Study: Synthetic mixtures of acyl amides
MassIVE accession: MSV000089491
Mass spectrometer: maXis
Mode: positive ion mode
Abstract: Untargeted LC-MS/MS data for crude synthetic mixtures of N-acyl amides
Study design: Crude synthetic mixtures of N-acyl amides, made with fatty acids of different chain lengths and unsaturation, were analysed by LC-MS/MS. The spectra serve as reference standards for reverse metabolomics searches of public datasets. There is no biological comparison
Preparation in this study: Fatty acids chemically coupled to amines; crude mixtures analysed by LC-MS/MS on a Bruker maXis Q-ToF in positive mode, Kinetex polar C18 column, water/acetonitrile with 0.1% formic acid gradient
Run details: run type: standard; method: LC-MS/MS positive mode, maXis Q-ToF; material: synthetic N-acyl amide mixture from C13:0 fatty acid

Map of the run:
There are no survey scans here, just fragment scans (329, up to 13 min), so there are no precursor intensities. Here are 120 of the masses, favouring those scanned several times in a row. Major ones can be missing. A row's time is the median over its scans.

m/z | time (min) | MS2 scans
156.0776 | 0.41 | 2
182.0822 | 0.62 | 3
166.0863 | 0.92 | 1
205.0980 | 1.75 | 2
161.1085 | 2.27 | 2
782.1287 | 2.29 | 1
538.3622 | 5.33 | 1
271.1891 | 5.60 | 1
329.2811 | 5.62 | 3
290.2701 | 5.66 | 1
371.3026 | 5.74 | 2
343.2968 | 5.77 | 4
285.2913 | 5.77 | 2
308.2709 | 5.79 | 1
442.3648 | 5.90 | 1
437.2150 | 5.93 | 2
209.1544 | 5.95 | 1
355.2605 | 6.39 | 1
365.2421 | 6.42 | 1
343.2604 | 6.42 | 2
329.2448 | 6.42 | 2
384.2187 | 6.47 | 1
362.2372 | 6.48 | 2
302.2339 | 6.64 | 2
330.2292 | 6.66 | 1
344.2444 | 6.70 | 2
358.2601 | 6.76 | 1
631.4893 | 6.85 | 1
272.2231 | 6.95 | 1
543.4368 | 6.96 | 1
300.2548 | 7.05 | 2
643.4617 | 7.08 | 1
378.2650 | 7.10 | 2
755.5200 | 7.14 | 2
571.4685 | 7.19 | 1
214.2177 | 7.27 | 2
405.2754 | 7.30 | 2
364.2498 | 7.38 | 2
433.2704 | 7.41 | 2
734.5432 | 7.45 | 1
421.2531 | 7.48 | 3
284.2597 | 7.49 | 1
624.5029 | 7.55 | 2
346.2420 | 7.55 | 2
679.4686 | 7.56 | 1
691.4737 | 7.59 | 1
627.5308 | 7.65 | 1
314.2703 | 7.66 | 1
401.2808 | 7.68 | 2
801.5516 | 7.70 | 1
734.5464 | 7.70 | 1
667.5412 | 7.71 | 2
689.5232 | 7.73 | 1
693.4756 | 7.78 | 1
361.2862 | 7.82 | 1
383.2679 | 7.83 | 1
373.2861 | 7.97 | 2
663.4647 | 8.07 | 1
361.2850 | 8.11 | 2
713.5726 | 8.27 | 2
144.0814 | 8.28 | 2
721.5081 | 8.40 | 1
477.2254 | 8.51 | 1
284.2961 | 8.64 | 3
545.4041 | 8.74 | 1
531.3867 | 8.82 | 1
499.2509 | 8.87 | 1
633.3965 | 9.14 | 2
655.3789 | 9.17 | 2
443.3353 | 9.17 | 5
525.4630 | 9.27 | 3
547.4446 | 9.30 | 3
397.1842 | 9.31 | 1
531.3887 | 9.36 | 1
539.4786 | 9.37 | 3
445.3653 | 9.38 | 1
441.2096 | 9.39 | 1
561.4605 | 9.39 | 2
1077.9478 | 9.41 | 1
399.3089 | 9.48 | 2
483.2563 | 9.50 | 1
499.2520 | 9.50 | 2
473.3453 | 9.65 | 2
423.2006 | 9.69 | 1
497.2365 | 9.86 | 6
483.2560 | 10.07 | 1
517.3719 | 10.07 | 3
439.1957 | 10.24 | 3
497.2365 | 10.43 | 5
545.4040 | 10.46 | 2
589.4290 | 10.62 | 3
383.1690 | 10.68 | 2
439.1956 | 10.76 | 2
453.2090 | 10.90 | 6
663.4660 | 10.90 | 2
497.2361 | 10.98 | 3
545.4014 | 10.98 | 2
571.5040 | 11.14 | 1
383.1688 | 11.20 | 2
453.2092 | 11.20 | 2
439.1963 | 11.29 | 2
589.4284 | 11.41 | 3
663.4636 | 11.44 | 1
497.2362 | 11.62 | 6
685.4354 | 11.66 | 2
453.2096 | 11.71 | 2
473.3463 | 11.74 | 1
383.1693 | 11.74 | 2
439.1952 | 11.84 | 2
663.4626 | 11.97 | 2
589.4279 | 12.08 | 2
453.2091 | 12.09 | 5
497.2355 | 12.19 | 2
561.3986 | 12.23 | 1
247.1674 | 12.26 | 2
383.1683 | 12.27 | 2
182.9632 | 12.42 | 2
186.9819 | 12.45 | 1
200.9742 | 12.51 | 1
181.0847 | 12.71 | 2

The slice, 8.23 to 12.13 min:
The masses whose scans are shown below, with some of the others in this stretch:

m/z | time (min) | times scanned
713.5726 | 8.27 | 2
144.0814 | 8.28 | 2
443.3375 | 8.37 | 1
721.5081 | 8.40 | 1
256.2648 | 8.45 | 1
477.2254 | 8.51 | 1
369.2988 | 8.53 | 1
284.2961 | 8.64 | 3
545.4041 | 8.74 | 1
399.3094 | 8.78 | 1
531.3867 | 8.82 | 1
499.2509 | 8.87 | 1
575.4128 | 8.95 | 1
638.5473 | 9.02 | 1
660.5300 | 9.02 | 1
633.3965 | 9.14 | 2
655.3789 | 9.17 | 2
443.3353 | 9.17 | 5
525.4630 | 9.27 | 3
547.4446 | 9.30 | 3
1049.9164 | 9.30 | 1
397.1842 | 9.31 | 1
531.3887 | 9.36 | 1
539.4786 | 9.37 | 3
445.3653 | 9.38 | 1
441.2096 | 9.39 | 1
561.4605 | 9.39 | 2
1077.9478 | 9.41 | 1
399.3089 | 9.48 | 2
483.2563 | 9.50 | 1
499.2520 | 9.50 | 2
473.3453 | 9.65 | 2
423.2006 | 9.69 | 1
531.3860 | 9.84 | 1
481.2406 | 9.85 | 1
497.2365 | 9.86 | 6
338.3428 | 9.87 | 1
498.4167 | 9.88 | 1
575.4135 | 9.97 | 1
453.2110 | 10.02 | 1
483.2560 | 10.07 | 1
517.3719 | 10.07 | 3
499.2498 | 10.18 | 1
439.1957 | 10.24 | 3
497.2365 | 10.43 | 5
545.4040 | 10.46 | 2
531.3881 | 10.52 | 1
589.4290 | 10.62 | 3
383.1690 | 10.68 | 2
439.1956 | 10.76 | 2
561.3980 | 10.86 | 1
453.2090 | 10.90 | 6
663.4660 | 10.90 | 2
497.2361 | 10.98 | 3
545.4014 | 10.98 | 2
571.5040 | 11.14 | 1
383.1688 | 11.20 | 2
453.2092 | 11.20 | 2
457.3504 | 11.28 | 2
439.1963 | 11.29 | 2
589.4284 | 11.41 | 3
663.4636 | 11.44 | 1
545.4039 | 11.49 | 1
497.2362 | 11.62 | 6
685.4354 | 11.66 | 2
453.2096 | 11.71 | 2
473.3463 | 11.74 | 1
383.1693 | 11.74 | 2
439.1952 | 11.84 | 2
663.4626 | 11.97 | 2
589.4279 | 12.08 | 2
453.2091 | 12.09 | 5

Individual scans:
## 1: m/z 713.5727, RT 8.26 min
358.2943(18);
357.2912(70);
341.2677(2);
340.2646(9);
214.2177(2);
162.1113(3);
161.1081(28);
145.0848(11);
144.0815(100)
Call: Possibly a dimer of the ion at 357.2912. Fragments with one fitting formula: 161.1081 C10H13N2+, 144.0815 C10H10N+. No confident formula. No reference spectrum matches.

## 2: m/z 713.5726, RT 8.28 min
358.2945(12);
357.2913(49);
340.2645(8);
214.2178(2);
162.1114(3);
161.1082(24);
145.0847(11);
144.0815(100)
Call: Fragments with one fitting formula: 161.1082 C10H13N2+, 144.0815 C10H10N+. No confident formula. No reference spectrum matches.

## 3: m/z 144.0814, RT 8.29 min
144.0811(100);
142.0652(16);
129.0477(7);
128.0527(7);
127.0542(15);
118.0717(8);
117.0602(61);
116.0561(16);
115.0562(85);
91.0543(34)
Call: Tentative composition C10H10N+. May be an in-source fragment.

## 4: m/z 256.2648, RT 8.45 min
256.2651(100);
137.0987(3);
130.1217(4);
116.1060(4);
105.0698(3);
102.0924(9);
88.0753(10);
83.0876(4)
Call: [M+H]+ of C16H33NO; a weak lead is amylamine-C11:0, CCCCCCCCCCC(=O)NCCCCC or something close to it. Likely class: Fatty Acyls. This scan alone may not settle the call.
Peak formulas, by exact mass: 256.2651 = C16H34NO+ (precursor); 102.0924 = C5H12NO+ (loss of C11H22); 88.0753 = C4H10NO+ (loss of C12H24)

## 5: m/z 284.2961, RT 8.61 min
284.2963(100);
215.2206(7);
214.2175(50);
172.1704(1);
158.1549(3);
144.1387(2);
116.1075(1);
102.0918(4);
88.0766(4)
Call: The ion is C18H38NO+. Likely class: Fatty Acyls.
Peak formulas, by exact mass: 284.2963 = C18H38NO+ (precursor); 214.2175 = C13H28NO+ (loss of C5H10); 158.1549 = C9H20NO+ (loss of C9H18); 102.0918 = C5H12NO+ (loss of C13H26); 88.0766 = C4H10NO+ (loss of C14H28)

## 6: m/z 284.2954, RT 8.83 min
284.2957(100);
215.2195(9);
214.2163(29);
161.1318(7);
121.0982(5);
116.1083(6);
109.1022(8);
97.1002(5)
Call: Fragments with one fitting formula: 116.1083 C6H14NO+. No confident formula. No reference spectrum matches.

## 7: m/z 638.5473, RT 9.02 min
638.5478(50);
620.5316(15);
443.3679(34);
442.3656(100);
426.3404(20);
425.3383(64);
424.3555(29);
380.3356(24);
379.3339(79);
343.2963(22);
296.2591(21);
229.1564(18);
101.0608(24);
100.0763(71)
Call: Fragments with one fitting formula: 101.0608 C5H9O2+, 100.0763 C5H10NO+. No confident formula. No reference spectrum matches.

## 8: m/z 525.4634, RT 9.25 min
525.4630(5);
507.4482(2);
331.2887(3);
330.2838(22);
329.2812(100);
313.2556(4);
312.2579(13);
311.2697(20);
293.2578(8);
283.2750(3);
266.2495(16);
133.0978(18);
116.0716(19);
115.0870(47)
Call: Fragments with one fitting formula: 133.0978 C5H13N2O2+, 116.0716 C5H10NO2+, 115.0870 C5H11N2O+. Tentative formulas, best first: C31H61N2O4+ 0.39. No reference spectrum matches.

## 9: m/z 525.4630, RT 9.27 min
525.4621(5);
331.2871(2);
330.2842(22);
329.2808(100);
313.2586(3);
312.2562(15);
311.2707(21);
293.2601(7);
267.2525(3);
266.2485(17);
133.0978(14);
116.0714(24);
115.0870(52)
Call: Tentative formulas, best first: C31H61N2O4+ 0.83. Top candidate: [M+H]+ of C31H60N2O4. If C31H61N2O4+: fragment formulas: 329.2808 C18H37N2O3+, 312.2562 C18H34NO3+, 311.2707 C18H35N2O2+, 293.2601 C18H33N2O+, 266.2485 C17H32NO+, 133.0978 C5H13N2O2+, 116.0714 C5H10NO2+, 115.0870 C5H11N2O+. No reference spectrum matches.

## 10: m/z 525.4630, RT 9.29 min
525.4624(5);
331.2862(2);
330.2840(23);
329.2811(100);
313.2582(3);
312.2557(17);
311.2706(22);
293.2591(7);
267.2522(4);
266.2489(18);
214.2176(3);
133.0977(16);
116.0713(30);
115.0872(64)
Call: Tentative formulas, best first: C31H61N2O4+ 0.74. Top candidate: [M+H]+ of C31H60N2O4. If C31H61N2O4+: fragment formulas: 329.2811 C18H37N2O3+, 312.2557 C18H34NO3+, 311.2706 C18H35N2O2+, 293.2591 C18H33N2O+, 266.2489 C17H32NO+, 133.0977 C5H13N2O2+, 116.0713 C5H10NO2+, 115.0872 C5H11N2O+. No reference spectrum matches.

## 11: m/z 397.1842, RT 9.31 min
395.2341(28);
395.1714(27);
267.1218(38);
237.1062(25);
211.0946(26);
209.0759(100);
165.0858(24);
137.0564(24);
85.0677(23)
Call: Tentative composition C18H30NaO8+. This spectrum alone may not be enough to confirm it.

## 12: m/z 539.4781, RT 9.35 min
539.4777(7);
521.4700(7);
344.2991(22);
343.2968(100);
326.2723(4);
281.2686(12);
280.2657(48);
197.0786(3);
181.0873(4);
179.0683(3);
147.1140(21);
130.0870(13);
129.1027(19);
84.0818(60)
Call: Tentative formulas, best first: C32H63N2O4+ 0.70. Top candidate: [M+H]+ of C32H62N2O4. If C32H63N2O4+: assigned product ions: 521.4700 C32H61N2O3+, 343.2968 C19H39N2O3+, 280.2657 C18H34NO+, 181.0873 C10H13O3+, 147.1140 C6H15N2O2+, 130.0870 C6H12NO2+, 129.1027 C6H13N2O+, 84.0818 C5H10N+. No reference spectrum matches.

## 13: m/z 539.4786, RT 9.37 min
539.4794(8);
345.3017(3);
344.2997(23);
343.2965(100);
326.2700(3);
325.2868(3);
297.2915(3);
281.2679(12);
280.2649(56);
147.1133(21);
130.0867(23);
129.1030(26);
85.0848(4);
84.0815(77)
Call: Tentative formulas, best first: C32H63N2O4+ 0.90. Top candidate: [M+H]+ of C32H62N2O4. If C32H63N2O4+: assigned product ions: 343.2965 C19H39N2O3+, 280.2649 C18H34NO+, 147.1133 C6H15N2O2+, 130.0867 C6H12NO2+, 129.1030 C6H13N2O+, 84.0815 C5H10N+. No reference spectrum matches.

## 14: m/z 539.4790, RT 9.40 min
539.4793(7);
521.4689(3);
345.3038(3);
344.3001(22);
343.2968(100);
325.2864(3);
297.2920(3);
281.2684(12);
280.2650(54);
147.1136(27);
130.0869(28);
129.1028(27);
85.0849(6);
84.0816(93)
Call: Tentative formulas, best first: C32H63N2O4+ 0.84. Top candidate: [M+H]+ of C32H62N2O4. If C32H63N2O4+: peaks explained: 343.2968 C19H39N2O3+, 280.2650 C18H34NO+, 147.1136 C6H15N2O2+, 130.0869 C6H12NO2+, 129.1028 C6H13N2O+, 84.0816 C5H10N+. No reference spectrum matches.

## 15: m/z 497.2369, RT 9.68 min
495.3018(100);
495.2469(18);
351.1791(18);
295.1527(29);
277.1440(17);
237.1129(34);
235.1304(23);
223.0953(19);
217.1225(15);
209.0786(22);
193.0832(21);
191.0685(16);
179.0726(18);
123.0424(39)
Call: Losses from the precursor: C6H10O4 to 351.1791. No confident formula. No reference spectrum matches.

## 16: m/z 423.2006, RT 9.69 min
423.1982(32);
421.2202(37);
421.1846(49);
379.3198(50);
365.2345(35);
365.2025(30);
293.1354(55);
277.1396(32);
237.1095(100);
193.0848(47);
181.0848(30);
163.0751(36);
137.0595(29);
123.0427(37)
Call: Tentative composition C20H32NaO8+. This scan alone may not settle the call.

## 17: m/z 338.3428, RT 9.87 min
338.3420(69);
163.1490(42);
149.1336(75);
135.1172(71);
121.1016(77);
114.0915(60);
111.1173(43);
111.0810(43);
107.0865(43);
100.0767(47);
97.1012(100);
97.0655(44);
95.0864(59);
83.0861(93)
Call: Likely formula C22H43NO ([M+H]+, ion C22H44NO+).
Peak formulas, by exact mass: 338.3420 = C22H44NO+ (precursor); 163.1490 = C12H19+; 149.1336 = C11H17+; 135.1172 = C10H15+; 121.1016 = C9H13+; 114.0915 = C6H12NO+; 111.1173 = C8H15+; 111.0810 = C7H11O+; 107.0865 = C8H11+; 100.0767 = C5H10NO+; 97.1012 = C7H13+; 97.0655 = C6H9O+; 95.0864 = C7H11+; 83.0861 = C6H11+

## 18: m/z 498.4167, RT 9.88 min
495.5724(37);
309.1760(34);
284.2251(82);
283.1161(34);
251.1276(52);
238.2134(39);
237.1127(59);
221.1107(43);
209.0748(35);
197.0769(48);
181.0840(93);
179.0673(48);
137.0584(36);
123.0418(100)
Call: Tentative composition C29H56NO5+. This scan alone may not settle the call. Some main peaks are unassigned, so the spectrum may be mixed.

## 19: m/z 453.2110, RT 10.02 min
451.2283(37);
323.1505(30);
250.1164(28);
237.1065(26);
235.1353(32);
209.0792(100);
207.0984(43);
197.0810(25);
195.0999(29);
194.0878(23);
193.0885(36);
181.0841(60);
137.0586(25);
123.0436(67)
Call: Likely formula C21H34O9 ([M+Na]+, ion C21H34NaO9+). This scan alone may not settle the call.
Peak formulas, by exact mass: 323.1505 = C17H23O6+; 235.1353 = C14H19O3+; 209.0792 = C9H14NaO4+; 197.0810 = C10H13O4+; 195.0999 = C9H16NaO3+; 181.0841 = C8H14NaO3+; 137.0586 = C6H10NaO2+

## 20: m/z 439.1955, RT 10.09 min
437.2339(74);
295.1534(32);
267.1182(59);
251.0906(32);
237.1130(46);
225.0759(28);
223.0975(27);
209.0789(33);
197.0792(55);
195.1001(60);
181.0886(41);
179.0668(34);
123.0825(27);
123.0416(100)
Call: Tentative composition C20H32NaO9+. This spectrum alone may not be enough to confirm it.
Peak formulas, by exact mass: 295.1534 = C14H24NaO5+ (loss of C6H8O4); 251.0906 = C11H16NaO5+ (loss of C9H16O4); 237.1130 = C13H17O4+; 223.0975 = C12H15O4+; 209.0789 = C9H14NaO4+; 197.0792 = C8H14NaO4+; 195.1001 = C9H16NaO3+

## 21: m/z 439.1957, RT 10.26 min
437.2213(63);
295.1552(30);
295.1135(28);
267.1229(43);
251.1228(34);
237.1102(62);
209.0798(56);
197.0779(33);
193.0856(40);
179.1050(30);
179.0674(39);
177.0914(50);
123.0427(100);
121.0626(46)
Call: No confident formula. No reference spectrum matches.

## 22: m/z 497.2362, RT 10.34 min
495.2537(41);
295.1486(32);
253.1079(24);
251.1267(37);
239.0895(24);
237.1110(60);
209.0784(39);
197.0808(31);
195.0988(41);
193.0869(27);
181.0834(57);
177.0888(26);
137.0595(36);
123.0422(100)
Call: Tentative composition C23H38NaO10+. This scan alone may not settle the call.
Peak formulas, by exact mass: 253.1079 = C13H17O5+; 251.1267 = C12H20NaO4+; 239.0895 = C10H16NaO5+; 237.1110 = C11H18NaO4+; 193.0869 = C11H13O3+; 177.0888 = C9H14NaO2+

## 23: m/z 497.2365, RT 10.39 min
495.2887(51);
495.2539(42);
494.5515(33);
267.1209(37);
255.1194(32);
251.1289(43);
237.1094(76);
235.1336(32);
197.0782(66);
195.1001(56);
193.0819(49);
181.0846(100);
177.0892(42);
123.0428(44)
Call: Tentative composition C23H38NaO10+. This scan alone may not settle the call.

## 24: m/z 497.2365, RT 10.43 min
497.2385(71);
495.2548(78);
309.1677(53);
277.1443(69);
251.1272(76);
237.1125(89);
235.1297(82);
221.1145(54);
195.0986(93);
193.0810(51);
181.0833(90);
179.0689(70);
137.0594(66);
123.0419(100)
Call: Tentative composition C23H38NaO10+.

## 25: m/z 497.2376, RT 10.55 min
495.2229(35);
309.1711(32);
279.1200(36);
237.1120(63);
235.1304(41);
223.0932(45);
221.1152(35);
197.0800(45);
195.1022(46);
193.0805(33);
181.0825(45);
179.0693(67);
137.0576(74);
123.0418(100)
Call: Likely formula C23H38O10 ([M+Na]+, ion C23H38NaO10+). This scan alone may not settle the call.
Peak formulas, by exact mass: 309.1711 = C17H25O5+ (loss of C6H13NaO5); 237.1120 = C11H18NaO4+; 221.1152 = C11H18NaO3+; 197.0800 = C8H14NaO4+; 195.1022 = C11H15O3+; 179.0693 = C8H12NaO3+; 137.0576 = C6H10NaO2+

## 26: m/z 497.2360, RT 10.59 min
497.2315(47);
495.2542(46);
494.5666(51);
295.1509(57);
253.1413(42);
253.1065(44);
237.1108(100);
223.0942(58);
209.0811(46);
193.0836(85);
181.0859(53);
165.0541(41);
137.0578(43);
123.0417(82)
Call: Likely formula C23H38O10 ([M+Na]+, ion C23H38NaO10+). This scan alone may not settle the call.
Peak formulas, by exact mass: 253.1413 = C12H22NaO4+; 253.1065 = C11H18NaO5+; 237.1108 = C11H18NaO4+; 209.0811 = C11H13O4+; 165.0541 = C7H10NaO3+; 137.0578 = C6H10NaO2+

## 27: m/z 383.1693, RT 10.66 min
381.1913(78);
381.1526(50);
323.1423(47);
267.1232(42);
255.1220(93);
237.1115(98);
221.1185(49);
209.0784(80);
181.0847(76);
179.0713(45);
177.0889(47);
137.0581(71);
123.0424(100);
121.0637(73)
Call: Likely formula C17H28O8 ([M+Na]+, ion C17H28NaO8+).
Peak formulas, by exact mass: 267.1232 = C14H19O5+; 255.1220 = C11H20NaO5+ (loss of C6H8O3); 237.1115 = C11H18NaO4+ (loss of C6H10O4); 221.1185 = C13H17O3+; 181.0847 = C8H14NaO3+; 179.0713 = C10H11O3+; 177.0889 = C9H14NaO2+; 137.0581 = C6H10NaO2+; 121.0637 = C6H10NaO+

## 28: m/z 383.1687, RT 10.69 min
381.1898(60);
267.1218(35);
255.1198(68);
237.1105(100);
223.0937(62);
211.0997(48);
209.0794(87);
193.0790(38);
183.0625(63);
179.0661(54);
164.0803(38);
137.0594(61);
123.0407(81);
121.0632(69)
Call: Tentative composition C17H28NaO8+. This scan alone may not settle the call.

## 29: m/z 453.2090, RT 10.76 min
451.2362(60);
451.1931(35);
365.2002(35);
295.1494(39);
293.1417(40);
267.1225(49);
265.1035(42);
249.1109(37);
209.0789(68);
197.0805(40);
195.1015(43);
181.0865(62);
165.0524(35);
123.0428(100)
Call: Tentative composition C21H34NaO9+. This scan alone may not settle the call.
Peak formulas, by exact mass: 267.1225 = C12H20NaO5+ (loss of C9H14O4); 249.1109 = C12H18NaO4+; 209.0789 = C9H14NaO4+; 197.0805 = C8H14NaO4+; 181.0865 = C10H13O3+; 165.0524 = C7H10NaO3+

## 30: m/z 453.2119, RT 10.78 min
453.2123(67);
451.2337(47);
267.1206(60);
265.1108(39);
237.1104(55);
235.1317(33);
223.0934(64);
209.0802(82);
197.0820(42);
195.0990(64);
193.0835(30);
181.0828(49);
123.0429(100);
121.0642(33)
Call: Likely formula C21H34O9 ([M+Na]+, ion C21H34NaO9+).

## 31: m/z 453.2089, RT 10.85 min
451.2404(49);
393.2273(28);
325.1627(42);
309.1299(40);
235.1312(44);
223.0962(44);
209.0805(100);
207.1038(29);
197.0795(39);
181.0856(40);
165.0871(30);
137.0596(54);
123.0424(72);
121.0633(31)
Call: Tentative composition C21H34NaO9+. This scan alone may not settle the call.
Peak formulas, by exact mass: 325.1627 = C15H26NaO6+ (loss of C6H8O3); 235.1312 = C12H20NaO3+; 223.0962 = C10H16NaO4+; 209.0805 = C9H14NaO4+; 207.1038 = C12H15O3+; 197.0795 = C8H14NaO4+; 137.0596 = C8H9O2+; 121.0633 = C6H10NaO+

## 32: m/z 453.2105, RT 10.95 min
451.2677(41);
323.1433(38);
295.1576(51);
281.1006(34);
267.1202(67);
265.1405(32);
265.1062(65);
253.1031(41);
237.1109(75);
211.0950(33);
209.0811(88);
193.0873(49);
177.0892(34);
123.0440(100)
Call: Tentative composition C21H34NaO9+.
Peak formulas, by exact mass: 281.1006 = C12H18NaO6+ (loss of C9H16O3); 265.1062 = C12H18NaO5+ (loss of C9H16O4); 237.1109 = C11H18NaO4+; 211.0950 = C9H16NaO4+; 209.0811 = C11H13O4+; 193.0873 = C11H13O3+; 177.0892 = C9H14NaO2+

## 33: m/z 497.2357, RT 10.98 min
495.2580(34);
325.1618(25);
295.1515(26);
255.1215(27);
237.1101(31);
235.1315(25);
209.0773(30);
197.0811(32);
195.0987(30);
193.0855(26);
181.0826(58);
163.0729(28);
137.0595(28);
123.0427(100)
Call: Tentative composition C23H38NaO10+. This scan alone may not settle the call.
Peak formulas, by exact mass: 255.1215 = C11H20NaO5+; 237.1101 = C11H18NaO4+; 235.1315 = C12H20NaO3+; 197.0811 = C10H13O4+; 193.0855 = C9H14NaO3+

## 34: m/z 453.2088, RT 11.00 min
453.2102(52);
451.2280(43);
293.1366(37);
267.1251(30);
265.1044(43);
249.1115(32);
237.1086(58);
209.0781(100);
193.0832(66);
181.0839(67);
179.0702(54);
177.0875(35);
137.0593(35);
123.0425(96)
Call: Tentative composition C21H34NaO9+. This scan alone may not settle the call.

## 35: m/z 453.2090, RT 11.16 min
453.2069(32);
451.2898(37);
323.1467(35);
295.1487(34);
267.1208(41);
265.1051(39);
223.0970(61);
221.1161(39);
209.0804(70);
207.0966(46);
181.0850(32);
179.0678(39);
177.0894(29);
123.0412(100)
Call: Likely formula C21H34O9 ([M+Na]+, ion C21H34NaO9+).
Peak formulas, by exact mass: 453.2069 = C21H34NaO9+ (precursor); 267.1208 = C12H20NaO5+ (loss of C9H14O4); 265.1051 = C12H18NaO5+ (loss of C9H16O4); 223.0970 = C12H15O4+; 221.1161 = C11H18NaO3+; 209.0804 = C9H14NaO4+; 181.0850 = C8H14NaO3+; 177.0894 = C9H14NaO2+

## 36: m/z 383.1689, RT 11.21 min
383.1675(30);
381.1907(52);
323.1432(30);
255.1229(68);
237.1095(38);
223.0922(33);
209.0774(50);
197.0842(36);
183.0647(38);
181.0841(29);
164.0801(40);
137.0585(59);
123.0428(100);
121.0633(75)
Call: Losses from the precursor: C6H10O4 to 237.1095. No confident formula. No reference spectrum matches.

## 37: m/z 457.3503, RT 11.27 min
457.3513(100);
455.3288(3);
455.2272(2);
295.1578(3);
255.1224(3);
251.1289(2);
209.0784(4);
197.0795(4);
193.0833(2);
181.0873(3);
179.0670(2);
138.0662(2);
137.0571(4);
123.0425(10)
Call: Fragments with one fitting formula: 138.0662 C6H8N3O+. No confident formula. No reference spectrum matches.

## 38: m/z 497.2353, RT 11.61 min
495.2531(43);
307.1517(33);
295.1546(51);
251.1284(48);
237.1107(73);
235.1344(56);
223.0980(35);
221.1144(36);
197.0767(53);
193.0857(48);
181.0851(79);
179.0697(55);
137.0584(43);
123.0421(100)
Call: Likely formula C23H38O10 ([M+Na]+, ion C23H38NaO10+). This scan alone may not settle the call.
Peak formulas, by exact mass: 251.1284 = C14H19O4+; 237.1107 = C11H18NaO4+; 235.1344 = C14H19O3+; 223.0980 = C12H15O4+; 181.0851 = C8H14NaO3+; 179.0697 = C8H12NaO3+; 137.0584 = C6H10NaO2+

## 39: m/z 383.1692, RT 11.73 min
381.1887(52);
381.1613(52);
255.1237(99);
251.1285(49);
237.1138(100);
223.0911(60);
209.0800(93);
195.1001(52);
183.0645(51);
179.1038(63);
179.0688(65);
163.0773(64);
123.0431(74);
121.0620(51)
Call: Likely formula C17H28O8 ([M+Na]+, ion C17H28NaO8+).
Peak formulas, by exact mass: 255.1237 = C13H19O5+ (loss of C4H9NaO3); 251.1285 = C14H19O4+; 237.1138 = C13H17O4+; 209.0800 = C9H14NaO4+ (loss of C8H14O4); 195.1001 = C9H16NaO3+ (loss of C8H12O5); 183.0645 = C7H12NaO4+; 179.0688 = C8H12NaO3+; 163.0773 = C10H11O2+

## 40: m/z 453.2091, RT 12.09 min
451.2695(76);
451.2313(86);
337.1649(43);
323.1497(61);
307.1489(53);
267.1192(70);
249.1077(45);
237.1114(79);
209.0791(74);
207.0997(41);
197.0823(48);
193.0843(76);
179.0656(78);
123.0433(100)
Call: Tentative composition C21H34NaO9+. This scan alone may not settle the call.

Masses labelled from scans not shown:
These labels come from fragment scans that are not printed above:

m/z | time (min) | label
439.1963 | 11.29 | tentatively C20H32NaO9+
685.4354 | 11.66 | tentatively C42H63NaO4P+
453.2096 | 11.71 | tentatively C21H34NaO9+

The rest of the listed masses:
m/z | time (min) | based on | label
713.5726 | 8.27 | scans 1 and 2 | unassigned
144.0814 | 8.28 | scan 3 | tentatively C10H10N+
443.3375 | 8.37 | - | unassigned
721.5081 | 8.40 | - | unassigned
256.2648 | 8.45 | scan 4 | tentatively amylamine-C11:0 or an isomer, C16H33NO [M+H]+
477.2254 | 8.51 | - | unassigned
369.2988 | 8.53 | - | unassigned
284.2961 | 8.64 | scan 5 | C18H38NO+
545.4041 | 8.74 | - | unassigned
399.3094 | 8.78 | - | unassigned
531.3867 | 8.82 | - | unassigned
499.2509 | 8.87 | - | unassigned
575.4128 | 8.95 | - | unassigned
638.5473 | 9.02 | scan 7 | unassigned
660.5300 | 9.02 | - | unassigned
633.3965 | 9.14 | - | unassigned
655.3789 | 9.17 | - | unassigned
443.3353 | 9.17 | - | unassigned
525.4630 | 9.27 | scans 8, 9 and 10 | unassigned
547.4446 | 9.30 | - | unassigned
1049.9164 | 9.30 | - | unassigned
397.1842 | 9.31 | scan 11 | tentatively C18H30NaO8+
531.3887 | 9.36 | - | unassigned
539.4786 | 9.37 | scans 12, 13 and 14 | unassigned
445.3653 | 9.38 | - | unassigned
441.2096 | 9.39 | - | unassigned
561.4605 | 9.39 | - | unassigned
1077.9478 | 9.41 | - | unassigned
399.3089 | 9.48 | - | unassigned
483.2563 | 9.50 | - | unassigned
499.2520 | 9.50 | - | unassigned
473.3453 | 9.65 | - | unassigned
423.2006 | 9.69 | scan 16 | tentatively C20H32NaO8+
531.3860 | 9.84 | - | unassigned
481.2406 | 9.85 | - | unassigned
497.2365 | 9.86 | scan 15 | unassigned
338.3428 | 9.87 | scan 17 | probably C22H43NO [M+H]+
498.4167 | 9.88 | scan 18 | tentatively C29H56NO5+ (the spectrum may be mixed)
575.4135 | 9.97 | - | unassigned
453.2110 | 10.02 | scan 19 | probably C21H34O9 [M+Na]+
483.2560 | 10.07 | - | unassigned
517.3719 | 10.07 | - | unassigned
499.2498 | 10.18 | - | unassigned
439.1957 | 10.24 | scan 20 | tentatively C20H32NaO9+
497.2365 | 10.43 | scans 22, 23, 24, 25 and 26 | probably C23H38O10 [M+Na]+
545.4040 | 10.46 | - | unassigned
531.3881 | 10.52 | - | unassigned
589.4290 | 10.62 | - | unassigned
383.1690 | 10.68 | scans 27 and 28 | probably C17H28O8 [M+Na]+
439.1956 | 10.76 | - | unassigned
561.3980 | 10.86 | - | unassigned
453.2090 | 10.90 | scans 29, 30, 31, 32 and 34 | probably C21H34O9 [M+Na]+
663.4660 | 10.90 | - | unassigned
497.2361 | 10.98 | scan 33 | tentatively C23H38NaO10+
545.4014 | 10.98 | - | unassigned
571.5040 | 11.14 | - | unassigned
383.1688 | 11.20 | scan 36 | unassigned
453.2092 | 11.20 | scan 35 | probably C21H34O9 [M+Na]+
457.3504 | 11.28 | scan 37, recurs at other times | unassigned (perhaps background, or a peak's tail)
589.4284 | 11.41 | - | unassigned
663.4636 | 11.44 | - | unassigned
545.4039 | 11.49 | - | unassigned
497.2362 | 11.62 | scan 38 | probably C23H38O10 [M+Na]+
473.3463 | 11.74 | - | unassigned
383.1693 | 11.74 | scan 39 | probably C17H28O8 [M+Na]+
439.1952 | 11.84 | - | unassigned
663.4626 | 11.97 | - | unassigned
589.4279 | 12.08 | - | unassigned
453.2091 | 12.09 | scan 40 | tentatively C21H34NaO9+